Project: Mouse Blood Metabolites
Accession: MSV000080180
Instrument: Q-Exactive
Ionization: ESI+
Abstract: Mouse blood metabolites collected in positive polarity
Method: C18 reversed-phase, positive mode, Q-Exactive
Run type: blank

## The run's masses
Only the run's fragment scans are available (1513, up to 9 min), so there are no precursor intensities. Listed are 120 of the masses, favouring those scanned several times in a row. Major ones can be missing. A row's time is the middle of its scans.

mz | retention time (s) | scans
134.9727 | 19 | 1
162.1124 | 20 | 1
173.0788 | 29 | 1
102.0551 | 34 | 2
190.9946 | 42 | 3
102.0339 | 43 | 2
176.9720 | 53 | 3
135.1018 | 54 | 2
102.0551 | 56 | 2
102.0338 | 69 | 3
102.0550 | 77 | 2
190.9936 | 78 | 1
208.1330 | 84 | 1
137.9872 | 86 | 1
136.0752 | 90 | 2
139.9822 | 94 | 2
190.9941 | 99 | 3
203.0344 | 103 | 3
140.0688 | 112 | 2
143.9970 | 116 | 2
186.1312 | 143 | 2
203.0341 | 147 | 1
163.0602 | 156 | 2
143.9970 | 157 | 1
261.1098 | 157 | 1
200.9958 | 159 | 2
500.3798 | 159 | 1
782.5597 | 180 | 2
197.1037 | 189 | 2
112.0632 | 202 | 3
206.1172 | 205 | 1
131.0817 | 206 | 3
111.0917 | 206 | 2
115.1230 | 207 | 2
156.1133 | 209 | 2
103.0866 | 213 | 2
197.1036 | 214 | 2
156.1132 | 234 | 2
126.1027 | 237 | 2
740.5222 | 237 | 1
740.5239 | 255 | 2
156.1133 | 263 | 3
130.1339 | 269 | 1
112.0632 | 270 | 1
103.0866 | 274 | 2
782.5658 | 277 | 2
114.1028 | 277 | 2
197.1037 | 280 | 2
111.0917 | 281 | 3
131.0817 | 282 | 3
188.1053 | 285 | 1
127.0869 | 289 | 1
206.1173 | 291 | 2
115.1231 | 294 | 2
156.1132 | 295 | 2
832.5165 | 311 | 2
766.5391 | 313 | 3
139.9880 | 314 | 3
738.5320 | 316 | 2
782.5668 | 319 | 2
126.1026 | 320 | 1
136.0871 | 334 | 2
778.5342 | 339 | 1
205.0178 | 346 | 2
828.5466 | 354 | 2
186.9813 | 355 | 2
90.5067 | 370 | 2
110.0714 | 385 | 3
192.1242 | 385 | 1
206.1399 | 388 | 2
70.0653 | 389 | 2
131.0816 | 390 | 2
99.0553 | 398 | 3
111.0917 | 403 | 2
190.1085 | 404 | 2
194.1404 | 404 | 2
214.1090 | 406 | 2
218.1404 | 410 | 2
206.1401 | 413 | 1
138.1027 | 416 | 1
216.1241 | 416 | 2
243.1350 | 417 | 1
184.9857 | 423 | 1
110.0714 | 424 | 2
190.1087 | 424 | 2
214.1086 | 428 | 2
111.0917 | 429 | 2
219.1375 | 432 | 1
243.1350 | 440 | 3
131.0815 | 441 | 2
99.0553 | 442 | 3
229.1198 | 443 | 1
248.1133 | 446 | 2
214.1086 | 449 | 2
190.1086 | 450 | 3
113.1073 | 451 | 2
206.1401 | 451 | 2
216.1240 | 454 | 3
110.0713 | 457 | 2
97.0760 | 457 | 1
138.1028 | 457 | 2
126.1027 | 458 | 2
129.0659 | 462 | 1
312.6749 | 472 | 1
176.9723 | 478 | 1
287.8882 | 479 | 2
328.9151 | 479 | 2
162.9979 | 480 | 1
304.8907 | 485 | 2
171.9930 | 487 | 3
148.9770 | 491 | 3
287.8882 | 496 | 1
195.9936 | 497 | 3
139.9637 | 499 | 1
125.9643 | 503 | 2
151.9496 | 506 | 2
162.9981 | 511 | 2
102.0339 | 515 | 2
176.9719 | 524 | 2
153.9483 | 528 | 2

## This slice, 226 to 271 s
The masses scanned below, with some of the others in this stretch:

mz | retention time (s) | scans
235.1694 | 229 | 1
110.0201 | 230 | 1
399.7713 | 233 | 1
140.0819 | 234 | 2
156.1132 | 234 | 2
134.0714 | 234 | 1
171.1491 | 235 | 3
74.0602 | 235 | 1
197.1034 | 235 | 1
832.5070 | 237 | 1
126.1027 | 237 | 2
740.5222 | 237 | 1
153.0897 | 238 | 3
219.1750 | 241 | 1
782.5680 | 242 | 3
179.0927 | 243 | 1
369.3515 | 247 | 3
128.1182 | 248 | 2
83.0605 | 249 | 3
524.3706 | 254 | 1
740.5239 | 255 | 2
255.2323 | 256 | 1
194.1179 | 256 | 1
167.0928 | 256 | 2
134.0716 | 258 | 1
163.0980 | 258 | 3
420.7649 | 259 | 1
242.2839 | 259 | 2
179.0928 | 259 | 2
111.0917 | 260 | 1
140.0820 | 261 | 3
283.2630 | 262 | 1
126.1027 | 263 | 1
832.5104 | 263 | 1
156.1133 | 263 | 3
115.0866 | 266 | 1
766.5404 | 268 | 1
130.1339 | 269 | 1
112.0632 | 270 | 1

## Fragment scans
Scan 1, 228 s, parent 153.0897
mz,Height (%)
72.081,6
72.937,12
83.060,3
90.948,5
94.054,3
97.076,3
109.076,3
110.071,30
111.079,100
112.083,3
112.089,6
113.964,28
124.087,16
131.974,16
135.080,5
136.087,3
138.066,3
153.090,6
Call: Precursor loses C2H2O to 111.079. Low-mass fragments fit 124.087 C6H10N3+, 110.071 C5H8N3+, 72.081 C4H10N+. Commonly read as 110.071 (histidine immonium), though other structures fit.

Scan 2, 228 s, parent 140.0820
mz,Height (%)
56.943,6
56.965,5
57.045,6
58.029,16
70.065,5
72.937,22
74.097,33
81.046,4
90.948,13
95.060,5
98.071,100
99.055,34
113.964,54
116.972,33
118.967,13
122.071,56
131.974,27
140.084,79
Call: Precursor loses H2O to 122.071, C2H2O to 98.071. Low-mass fragments fit 122.071 C6H8N3+, 99.055 C4H7N2O+, 98.071 C4H8N3+, 74.097 C4H12N+, 70.065 C4H8N+, 58.029 C2H4NO+, 57.045 C2H5N2+.

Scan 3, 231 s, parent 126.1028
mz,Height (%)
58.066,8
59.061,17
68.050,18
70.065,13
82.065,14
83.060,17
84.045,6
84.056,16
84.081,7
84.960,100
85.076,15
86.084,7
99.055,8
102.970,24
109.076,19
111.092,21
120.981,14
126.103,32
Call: Ion C6H12N3+, likely [M+H]+ of C6H11N3; structure open.

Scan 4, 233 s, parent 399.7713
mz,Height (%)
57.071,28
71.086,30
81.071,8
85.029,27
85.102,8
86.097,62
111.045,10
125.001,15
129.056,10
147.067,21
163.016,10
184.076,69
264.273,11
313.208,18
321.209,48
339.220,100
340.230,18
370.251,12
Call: Low-mass fragments fit 147.067 C7H7N4+, 86.097 C5H12N+, 85.102 C6H13+.

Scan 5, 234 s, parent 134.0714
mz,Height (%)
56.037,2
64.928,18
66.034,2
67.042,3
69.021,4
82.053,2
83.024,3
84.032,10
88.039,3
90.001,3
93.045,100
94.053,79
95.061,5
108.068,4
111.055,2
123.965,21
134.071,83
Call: Ion formula C7H8N3+; adduct and structure open. (p = 1.00).
Peaks:
- m/z 93.045 C5H5N2+ (C2H3N lost)
- m/z 94.053 C5H6N2+•
- m/z 95.061 C5H7N2+ (C2HN lost)
- m/z 134.071 C7H8N3+ (precursor)

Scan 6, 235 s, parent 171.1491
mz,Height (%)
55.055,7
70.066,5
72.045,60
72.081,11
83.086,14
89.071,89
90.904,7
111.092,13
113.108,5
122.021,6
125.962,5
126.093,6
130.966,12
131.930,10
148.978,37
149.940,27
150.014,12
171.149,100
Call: Tentatively 3-Cyclohexyl-1,1-dimethylurea, CN(C)C(=O)NC1CCCCC1 (C9H18N2O, [M+H]+). (p = 0.55).
Ranked candidates for C9H18N2O [M+H]+:
- 3-Cyclohexyl-1,1-dimethylurea, CN(C)C(=O)NC1CCCCC1 (55%)
- none of these (45%)
Peaks:
- m/z 55.055 C4H7+
- m/z 70.066 C4H8N+
- m/z 72.045 C3H6NO+ (C6H13N lost)
- m/z 72.081 C4H10N+ (C5H9NO lost)
- m/z 83.086 C6H11+ (C3H8N2O lost)
- m/z 89.071 C3H9N2O+ (C6H10 lost)
- m/z 111.092 C6H11N2+ (C3H8O lost)
- m/z 171.149 C9H19N2O+ (precursor)

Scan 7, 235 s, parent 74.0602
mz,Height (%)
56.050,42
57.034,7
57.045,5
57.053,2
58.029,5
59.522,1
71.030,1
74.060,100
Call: Ion C3H8NO+, likely [M+H]+ of C3H7NO; structure open. (p = 0.96).
Ranked candidates for C3H7NO [M+H]+:
- Aminoacetone, CC(=O)CN (42%)
- Acetone oxime, CC(C)=NO (6%)
- N-Methylacetamide, CNC(C)=O (3%)
- 3-Aminopropanal, NCCC=O (3%)
- none of these (46%)
Peaks:
- m/z 56.050 C3H6N+ (H2O lost)
- m/z 57.034 C3H5O+ (NH3 lost)
- m/z 58.029 C2H4NO+ (CH4 lost)
- m/z 74.060 C3H8NO+ (precursor)

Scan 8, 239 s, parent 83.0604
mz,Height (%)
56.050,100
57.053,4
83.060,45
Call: Ion C4H7N2+, likely [M+H]+ of C4H6N2; structure open. (p = 0.98). Likely class: Azoles.
Ranked candidates for C4H6N2 [M+H]+:
- Fomepizole, Cc1cn[nH]c1 (26%)
- 4-methylimidazole, Cc1cnc[nH]1 (9%)
- 1-Methylimidazole, Cn1ccnc1 (7%)
- none of these (58%)
Peaks:
- m/z 56.050 C3H6N+ (HCN lost)
- m/z 83.060 C4H7N2+ (precursor)

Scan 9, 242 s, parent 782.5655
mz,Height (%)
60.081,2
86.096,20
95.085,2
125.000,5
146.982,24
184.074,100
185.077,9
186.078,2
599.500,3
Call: Ion formula C42H82NNaO8P+; adduct and structure open. (p = 0.95). Likely class: Glycerophospholipids.
Peaks:
- m/z 86.096 C5H12N+
- m/z 146.982 C2H5NaO4P+

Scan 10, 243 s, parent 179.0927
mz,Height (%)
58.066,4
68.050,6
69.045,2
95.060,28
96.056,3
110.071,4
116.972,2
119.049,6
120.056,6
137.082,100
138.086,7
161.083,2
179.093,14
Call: Ion formula C8H11N4O+; adduct and structure open. (p = 1.00).
Peaks:
- m/z 68.050 C4H6N+
- m/z 95.060 C5H7N2+ (C3H4N2O lost)
- m/z 120.056 C6H6N3+ (C2H5NO lost)
- m/z 137.082 C6H9N4+ (C2H2O lost)
- m/z 179.093 C8H11N4O+ (precursor)

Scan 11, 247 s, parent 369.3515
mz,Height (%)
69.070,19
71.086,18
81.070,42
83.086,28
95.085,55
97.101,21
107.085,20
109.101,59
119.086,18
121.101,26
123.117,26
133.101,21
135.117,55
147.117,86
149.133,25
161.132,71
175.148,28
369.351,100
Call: Ion formula C27H45+; adduct and structure open. (p = 1.00).
Peaks:
- m/z 69.070 C5H9+
- m/z 71.086 C5H11+
- m/z 81.070 C6H9+
- m/z 83.086 C6H11+
- m/z 95.085 C7H11+
- m/z 97.101 C7H13+
- m/z 107.085 C8H11+
- m/z 109.101 C8H13+
- m/z 119.086 C9H11+
- m/z 121.101 C9H13+
- m/z 123.117 C9H15+
- m/z 133.101 C10H13+
- m/z 135.117 C10H15+
- m/z 147.117 C11H15+
- m/z 149.133 C11H17+
- m/z 161.132 C12H17+
- m/z 175.148 C13H19+
- m/z 369.351 C27H45+ (precursor)

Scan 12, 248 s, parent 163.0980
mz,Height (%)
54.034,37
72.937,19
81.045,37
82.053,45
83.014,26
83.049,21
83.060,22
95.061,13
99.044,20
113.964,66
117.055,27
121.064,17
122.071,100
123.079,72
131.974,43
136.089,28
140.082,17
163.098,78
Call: Ion formula C8H11N4+; adduct and structure open. (p = 1.00).
Peaks:
- m/z 54.034 C3H4N+
- m/z 81.045 C4H5N2+ (C4H6N2 lost)
- m/z 83.060 C4H7N2+ (C4H4N2 lost)
- m/z 95.061 C5H7N2+ (C3H4N2 lost)
- m/z 121.064 C6H7N3+•
- m/z 122.071 C6H8N3+ (C2H3N lost)
- m/z 123.079 C6H9N3+•
- m/z 163.098 C8H11N4+ (precursor)

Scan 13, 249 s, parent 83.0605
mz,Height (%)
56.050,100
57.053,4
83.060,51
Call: Ion C4H7N2+, likely [M+H]+ of C4H6N2; structure open. (p = 0.95).
Ranked candidates for C4H6N2 [M+H]+:
- Fomepizole, Cc1cn[nH]c1 (39%)
- 4-methylimidazole, Cc1cnc[nH]1 (9%)
- none of these (52%)
Peaks:
- m/z 56.050 C3H6N+ (HCN lost)
- m/z 83.060 C4H7N2+ (precursor)

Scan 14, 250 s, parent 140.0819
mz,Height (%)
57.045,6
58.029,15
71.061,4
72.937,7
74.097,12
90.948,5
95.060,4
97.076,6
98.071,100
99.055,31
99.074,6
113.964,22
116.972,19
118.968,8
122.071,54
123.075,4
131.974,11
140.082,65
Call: Ion formula C6H10N3O+; adduct and structure open. (p = 0.99).
Peaks:
- m/z 57.045 C2H5N2+ (C4H5NO lost)
- m/z 58.029 C2H4NO+ (C4H6N2 lost)
- m/z 71.061 C3H7N2+ (C3H3NO lost)
- m/z 95.060 C5H7N2+ (CH3NO lost)
- m/z 97.076 C5H9N2+ (HNCO lost)
- m/z 98.071 C4H8N3+ (C2H2O lost)
- m/z 99.055 C4H7N2O+ (C2H3N lost)
- m/z 122.071 C6H8N3+ (H2O lost)
- m/z 140.082 C6H10N3O+ (precursor)

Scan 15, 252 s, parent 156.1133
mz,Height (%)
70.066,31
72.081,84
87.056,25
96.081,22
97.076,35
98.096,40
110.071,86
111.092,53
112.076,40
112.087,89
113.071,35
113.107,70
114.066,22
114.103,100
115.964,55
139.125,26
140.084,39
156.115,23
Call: Ion formula C7H14N3O+; adduct and structure open. (p = 0.97).
Peaks:
- m/z 70.066 C4H8N+ (C3H6N2O lost)
- m/z 72.081 C4H10N+ (C3H4N2O lost)
- m/z 87.056 C3H7N2O+ (C4H7N lost)
- m/z 96.081 C6H10N+ (CH4N2O lost)
- m/z 97.076 C5H9N2+ (C2H5NO lost)
- m/z 98.096 C6H12N+ (CH2N2O lost)
- m/z 110.071 C5H8N3+ (C2H6O lost)
- m/z 111.092 C6H11N2+ (CH3NO lost)
- m/z 112.076 C6H10NO+ (CH4N2 lost)
- m/z 112.087 C5H10N3+ (C2H4O lost)
- m/z 113.071 C5H9N2O+ (C2H5N lost)
- m/z 113.107 C6H13N2+ (HNCO lost)
- m/z 114.066 C4H8N3O+ (C3H6 lost)
- m/z 114.103 C5H12N3+ (C2H2O lost)
- m/z 156.115 C7H14N3O+ (precursor)

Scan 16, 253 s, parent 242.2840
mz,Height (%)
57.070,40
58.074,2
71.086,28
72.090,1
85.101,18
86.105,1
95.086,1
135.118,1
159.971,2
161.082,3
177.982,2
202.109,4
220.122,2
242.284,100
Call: Ion formula C16H36N+; adduct and structure open. (p = 1.00). Likely class: Organonitrogen compounds.
Peaks:
- m/z 57.070 C4H9+
- m/z 71.086 C5H11+
- m/z 85.101 C6H13+
- m/z 242.284 C16H36N+ (precursor)

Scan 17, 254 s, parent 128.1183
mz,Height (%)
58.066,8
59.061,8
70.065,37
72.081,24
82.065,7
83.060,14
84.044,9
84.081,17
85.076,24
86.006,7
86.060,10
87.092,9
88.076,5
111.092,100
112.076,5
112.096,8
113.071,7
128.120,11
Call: Ion formula C6H14N3+; adduct and structure open. (p = 1.00).
Ranked candidates for C6H13N3 [M+H]+:
- 2-(2-methyl-4,5-dihydroimidazol-1-yl)ethanamine, CC1=NCCN1CCN (10%)
- none of these (90%)
Peaks:
- m/z 58.066 C3H8N+ (C3H6N2 lost)
- m/z 59.061 C2H7N2+ (C4H7N lost)
- m/z 70.065 C4H8N+ (C2H6N2 lost)
- m/z 72.081 C4H10N+ (C2H4N2 lost)
- m/z 82.065 C5H8N+ (CH6N2 lost)
- m/z 83.060 C4H7N2+ (C2H7N lost)
- m/z 84.081 C5H10N+ (CH4N2 lost)
- m/z 85.076 C4H9N2+ (C2H5N lost)
- m/z 87.092 C4H11N2+ (C2H3N lost)
- m/z 111.092 C6H11N2+ (NH3 lost)
- m/z 128.120 C6H14N3+ (precursor)

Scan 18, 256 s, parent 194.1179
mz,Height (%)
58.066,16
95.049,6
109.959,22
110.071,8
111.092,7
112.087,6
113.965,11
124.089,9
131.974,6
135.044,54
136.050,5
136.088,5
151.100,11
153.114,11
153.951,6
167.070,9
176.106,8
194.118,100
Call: Ion formula C11H16NO2+; adduct and structure open. (p = 0.92).
Ranked candidates for C11H16NO2 [M]+:
- (4-carboxyphenyl)methyl-trimethylazanium, C[N+](C)(C)Cc1ccc(C(=O)O)cc1 (22%)
- (3-carboxyphenyl)methyl-trimethylazanium, C[N+](C)(C)Cc1cccc(C(=O)O)c1 (6%)
- none of these (72%)
Peaks:
- m/z 58.066 C3H8N+
- m/z 95.049 C6H7O+ (C5H9NO lost)
- m/z 135.044 C8H7O2+ (C3H9N lost)
- m/z 151.100 C9H13NO+•
- m/z 194.118 C11H16NO2+ (precursor)

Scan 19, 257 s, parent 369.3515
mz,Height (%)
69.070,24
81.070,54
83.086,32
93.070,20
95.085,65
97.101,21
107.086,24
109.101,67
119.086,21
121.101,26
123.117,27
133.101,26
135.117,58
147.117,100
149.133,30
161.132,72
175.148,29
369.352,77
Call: Ion formula C27H45+; adduct and structure open. (p = 1.00). Likely class: Steroids and steroid derivatives.
Peaks:
- m/z 69.070 C5H9+
- m/z 81.070 C6H9+
- m/z 83.086 C6H11+
- m/z 93.070 C7H9+
- m/z 95.085 C7H11+
- m/z 97.101 C7H13+
- m/z 107.086 C8H11+
- m/z 109.101 C8H13+
- m/z 119.086 C9H11+
- m/z 121.101 C9H13+
- m/z 123.117 C9H15+
- m/z 133.101 C10H13+
- m/z 135.117 C10H15+
- m/z 147.117 C11H15+
- m/z 149.133 C11H17+
- m/z 161.132 C12H17+
- m/z 175.148 C13H19+
- m/z 369.352 C27H45+ (precursor)

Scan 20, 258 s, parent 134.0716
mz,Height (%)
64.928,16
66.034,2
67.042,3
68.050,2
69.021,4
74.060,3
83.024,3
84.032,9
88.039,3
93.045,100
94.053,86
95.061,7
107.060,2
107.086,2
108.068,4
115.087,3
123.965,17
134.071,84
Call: Ion formula C7H8N3+; adduct and structure open. (p = 1.00).
Peaks:
- m/z 93.045 C5H5N2+ (C2H3N lost)
- m/z 94.053 C5H6N2+•
- m/z 95.061 C5H7N2+ (C2HN lost)
- m/z 134.071 C7H8N3+ (precursor)

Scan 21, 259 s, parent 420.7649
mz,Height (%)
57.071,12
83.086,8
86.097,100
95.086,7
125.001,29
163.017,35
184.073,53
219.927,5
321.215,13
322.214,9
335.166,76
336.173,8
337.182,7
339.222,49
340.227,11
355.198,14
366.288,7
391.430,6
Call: Low-mass fragments fit 86.097 C5H12N+, 83.086 C6H11+.

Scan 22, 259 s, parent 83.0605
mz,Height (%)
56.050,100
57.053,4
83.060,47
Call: Ion C4H7N2+, likely [M+H]+ of C4H6N2; structure open. (p = 0.95).
Ranked candidates for C4H6N2 [M+H]+:
- Fomepizole, Cc1cn[nH]c1 (39%)
- 4-methylimidazole, Cc1cnc[nH]1 (9%)
- none of these (52%)
Peaks:
- m/z 56.050 C3H6N+ (HCN lost)
- m/z 83.060 C4H7N2+ (precursor)

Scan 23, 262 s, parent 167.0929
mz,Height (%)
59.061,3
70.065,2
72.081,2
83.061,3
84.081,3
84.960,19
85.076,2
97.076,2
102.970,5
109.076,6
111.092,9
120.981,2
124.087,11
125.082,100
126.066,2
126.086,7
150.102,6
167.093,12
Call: Ion C7H11N4O+, likely [M+H]+ of C7H10N4O; structure open. (p = 0.93). Likely class: Organonitrogen compounds.
Ranked candidates for C7H10N4O [M+H]+:
- CC(=O)Nc1nc(C)nc(C)n1 (in silico) (6%)
- CC(=O)Nc1nnc(C)c(C)n1 (in silico) (5%)
- N-[6-(methylamino)pyrimidin-4-yl]acetamide, CNc1cc(NC(C)=O)ncn1 (4%)
- none of these (85%)
Peaks:
- m/z 109.076 C6H9N2+ (CH2N2O lost)
- m/z 111.092 C6H11N2+ (CN2O lost)
- m/z 124.087 C6H10N3+ (HNCO lost)
- m/z 125.082 C5H9N4+ (C2H2O lost)
- m/z 167.093 C7H11N4O+ (precursor)

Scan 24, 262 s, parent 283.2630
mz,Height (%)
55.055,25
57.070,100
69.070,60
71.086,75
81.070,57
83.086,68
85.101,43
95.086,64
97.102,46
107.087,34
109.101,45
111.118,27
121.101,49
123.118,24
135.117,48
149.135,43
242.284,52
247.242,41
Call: Ion formula C18H35O2+; adduct and structure open. (p = 1.00). Likely class: Fatty Acyls.
Peaks:
- m/z 55.055 C4H7+
- m/z 57.070 C4H9+
- m/z 69.070 C5H9+
- m/z 71.086 C5H11+
- m/z 81.070 C6H9+
- m/z 83.086 C6H11+
- m/z 85.101 C6H13+
- m/z 95.086 C7H11+
- m/z 97.102 C7H13+
- m/z 109.101 C8H13+
- m/z 121.101 C9H13+
- m/z 135.117 C10H15+
- m/z 247.242 C18H31+ (2 H2O lost)

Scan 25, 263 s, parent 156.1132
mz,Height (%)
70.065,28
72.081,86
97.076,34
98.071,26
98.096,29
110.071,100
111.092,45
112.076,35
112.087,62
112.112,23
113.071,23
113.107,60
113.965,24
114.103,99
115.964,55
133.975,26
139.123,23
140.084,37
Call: Ion formula C7H14N3O+; adduct and structure open. (p = 0.97).
Peaks:
- m/z 70.065 C4H8N+ (C3H6N2O lost)
- m/z 72.081 C4H10N+ (C3H4N2O lost)
- m/z 97.076 C5H9N2+ (C2H5NO lost)
- m/z 98.071 C4H8N3+ (C3H6O lost)
- m/z 98.096 C6H12N+ (CH2N2O lost)
- m/z 110.071 C5H8N3+ (C2H6O lost)
- m/z 111.092 C6H11N2+ (CH3NO lost)
- m/z 112.076 C6H10NO+ (CH4N2 lost)
- m/z 112.087 C5H10N3+ (C2H4O lost)
- m/z 113.071 C5H9N2O+ (C2H5N lost)
- m/z 113.107 C6H13N2+ (HNCO lost)
- m/z 114.103 C5H12N3+ (C2H2O lost)

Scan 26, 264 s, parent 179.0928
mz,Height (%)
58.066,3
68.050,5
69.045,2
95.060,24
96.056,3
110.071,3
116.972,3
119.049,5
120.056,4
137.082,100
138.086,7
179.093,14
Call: Ion formula C8H11N4O+; adduct and structure open. (p = 1.00).
Peaks:
- m/z 68.050 C4H6N+
- m/z 95.060 C5H7N2+ (C3H4N2O lost)
- m/z 120.056 C6H6N3+ (C2H5NO lost)
- m/z 137.082 C6H9N4+ (C2H2O lost)
- m/z 179.093 C8H11N4O+ (precursor)

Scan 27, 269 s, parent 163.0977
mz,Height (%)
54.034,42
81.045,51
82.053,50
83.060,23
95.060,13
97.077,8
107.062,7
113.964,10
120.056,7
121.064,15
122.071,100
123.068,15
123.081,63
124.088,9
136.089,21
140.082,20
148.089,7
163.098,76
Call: Ion formula C8H11N4+; adduct and structure open. (p = 1.00).
Peaks:
- m/z 54.034 C3H4N+
- m/z 81.045 C4H5N2+ (C4H6N2 lost)
- m/z 83.060 C4H7N2+ (C4H4N2 lost)
- m/z 95.060 C5H7N2+ (C3H4N2 lost)
- m/z 97.077 C5H9N2+ (C3H2N2 lost)
- m/z 120.056 C6H6N3+ (C2H5N lost)
- m/z 121.064 C6H7N3+•
- m/z 122.071 C6H8N3+ (C2H3N lost)
- m/z 163.098 C8H11N4+ (precursor)

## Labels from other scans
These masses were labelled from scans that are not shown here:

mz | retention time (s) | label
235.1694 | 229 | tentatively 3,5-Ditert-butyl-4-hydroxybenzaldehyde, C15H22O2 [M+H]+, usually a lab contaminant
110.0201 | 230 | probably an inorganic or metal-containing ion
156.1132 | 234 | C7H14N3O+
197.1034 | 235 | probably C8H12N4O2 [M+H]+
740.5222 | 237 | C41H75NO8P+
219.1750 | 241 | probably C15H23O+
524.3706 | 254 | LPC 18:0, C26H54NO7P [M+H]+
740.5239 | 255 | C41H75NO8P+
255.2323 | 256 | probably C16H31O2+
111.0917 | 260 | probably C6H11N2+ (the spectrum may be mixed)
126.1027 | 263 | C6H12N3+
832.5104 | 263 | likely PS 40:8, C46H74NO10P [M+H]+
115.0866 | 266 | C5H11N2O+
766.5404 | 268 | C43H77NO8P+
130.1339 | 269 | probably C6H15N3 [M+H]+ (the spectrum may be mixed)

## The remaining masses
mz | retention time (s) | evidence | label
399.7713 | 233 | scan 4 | unlabelled
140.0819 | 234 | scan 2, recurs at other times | unlabelled (perhaps background, or a peak's tail)
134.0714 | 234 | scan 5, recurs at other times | C7H8N3+ (perhaps background, or a peak's tail)
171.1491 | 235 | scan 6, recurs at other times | tentatively 3-Cyclohexyl-1,1-dimethylurea, C9H18N2O [M+H]+ (perhaps background, or a peak's tail)
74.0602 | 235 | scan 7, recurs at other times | probably C3H7NO [M+H]+ (perhaps background, or a peak's tail)
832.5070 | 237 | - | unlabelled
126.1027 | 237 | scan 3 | probably C6H11N3 [M+H]+
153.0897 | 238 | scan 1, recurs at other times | unlabelled (perhaps background, or a peak's tail)
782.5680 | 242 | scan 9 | C42H82NNaO8P+
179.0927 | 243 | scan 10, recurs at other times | C8H11N4O+ (perhaps background, or a peak's tail)
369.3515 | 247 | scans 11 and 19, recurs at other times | C27H45+ (perhaps background, or a peak's tail)
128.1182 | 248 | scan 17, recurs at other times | C6H14N3+ (perhaps background, or a peak's tail)
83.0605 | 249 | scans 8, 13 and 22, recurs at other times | probably C4H6N2 [M+H]+ (perhaps background, or a peak's tail)
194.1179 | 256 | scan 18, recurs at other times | C11H16NO2+ (perhaps background, or a peak's tail)
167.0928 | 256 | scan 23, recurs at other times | probably C7H10N4O [M+H]+ (perhaps background, or a peak's tail)
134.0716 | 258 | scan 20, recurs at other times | C7H8N3+ (perhaps background, or a peak's tail)
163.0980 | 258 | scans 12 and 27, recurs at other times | C8H11N4+ (perhaps background, or a peak's tail)
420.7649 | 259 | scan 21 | unlabelled
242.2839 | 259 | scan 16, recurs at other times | C16H36N+ (perhaps background, or a peak's tail)
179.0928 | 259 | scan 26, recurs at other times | C8H11N4O+ (perhaps background, or a peak's tail)
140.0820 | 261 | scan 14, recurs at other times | C6H10N3O+ (perhaps background, or a peak's tail)
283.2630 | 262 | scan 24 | C18H35O2+
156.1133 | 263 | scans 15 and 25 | C7H14N3O+
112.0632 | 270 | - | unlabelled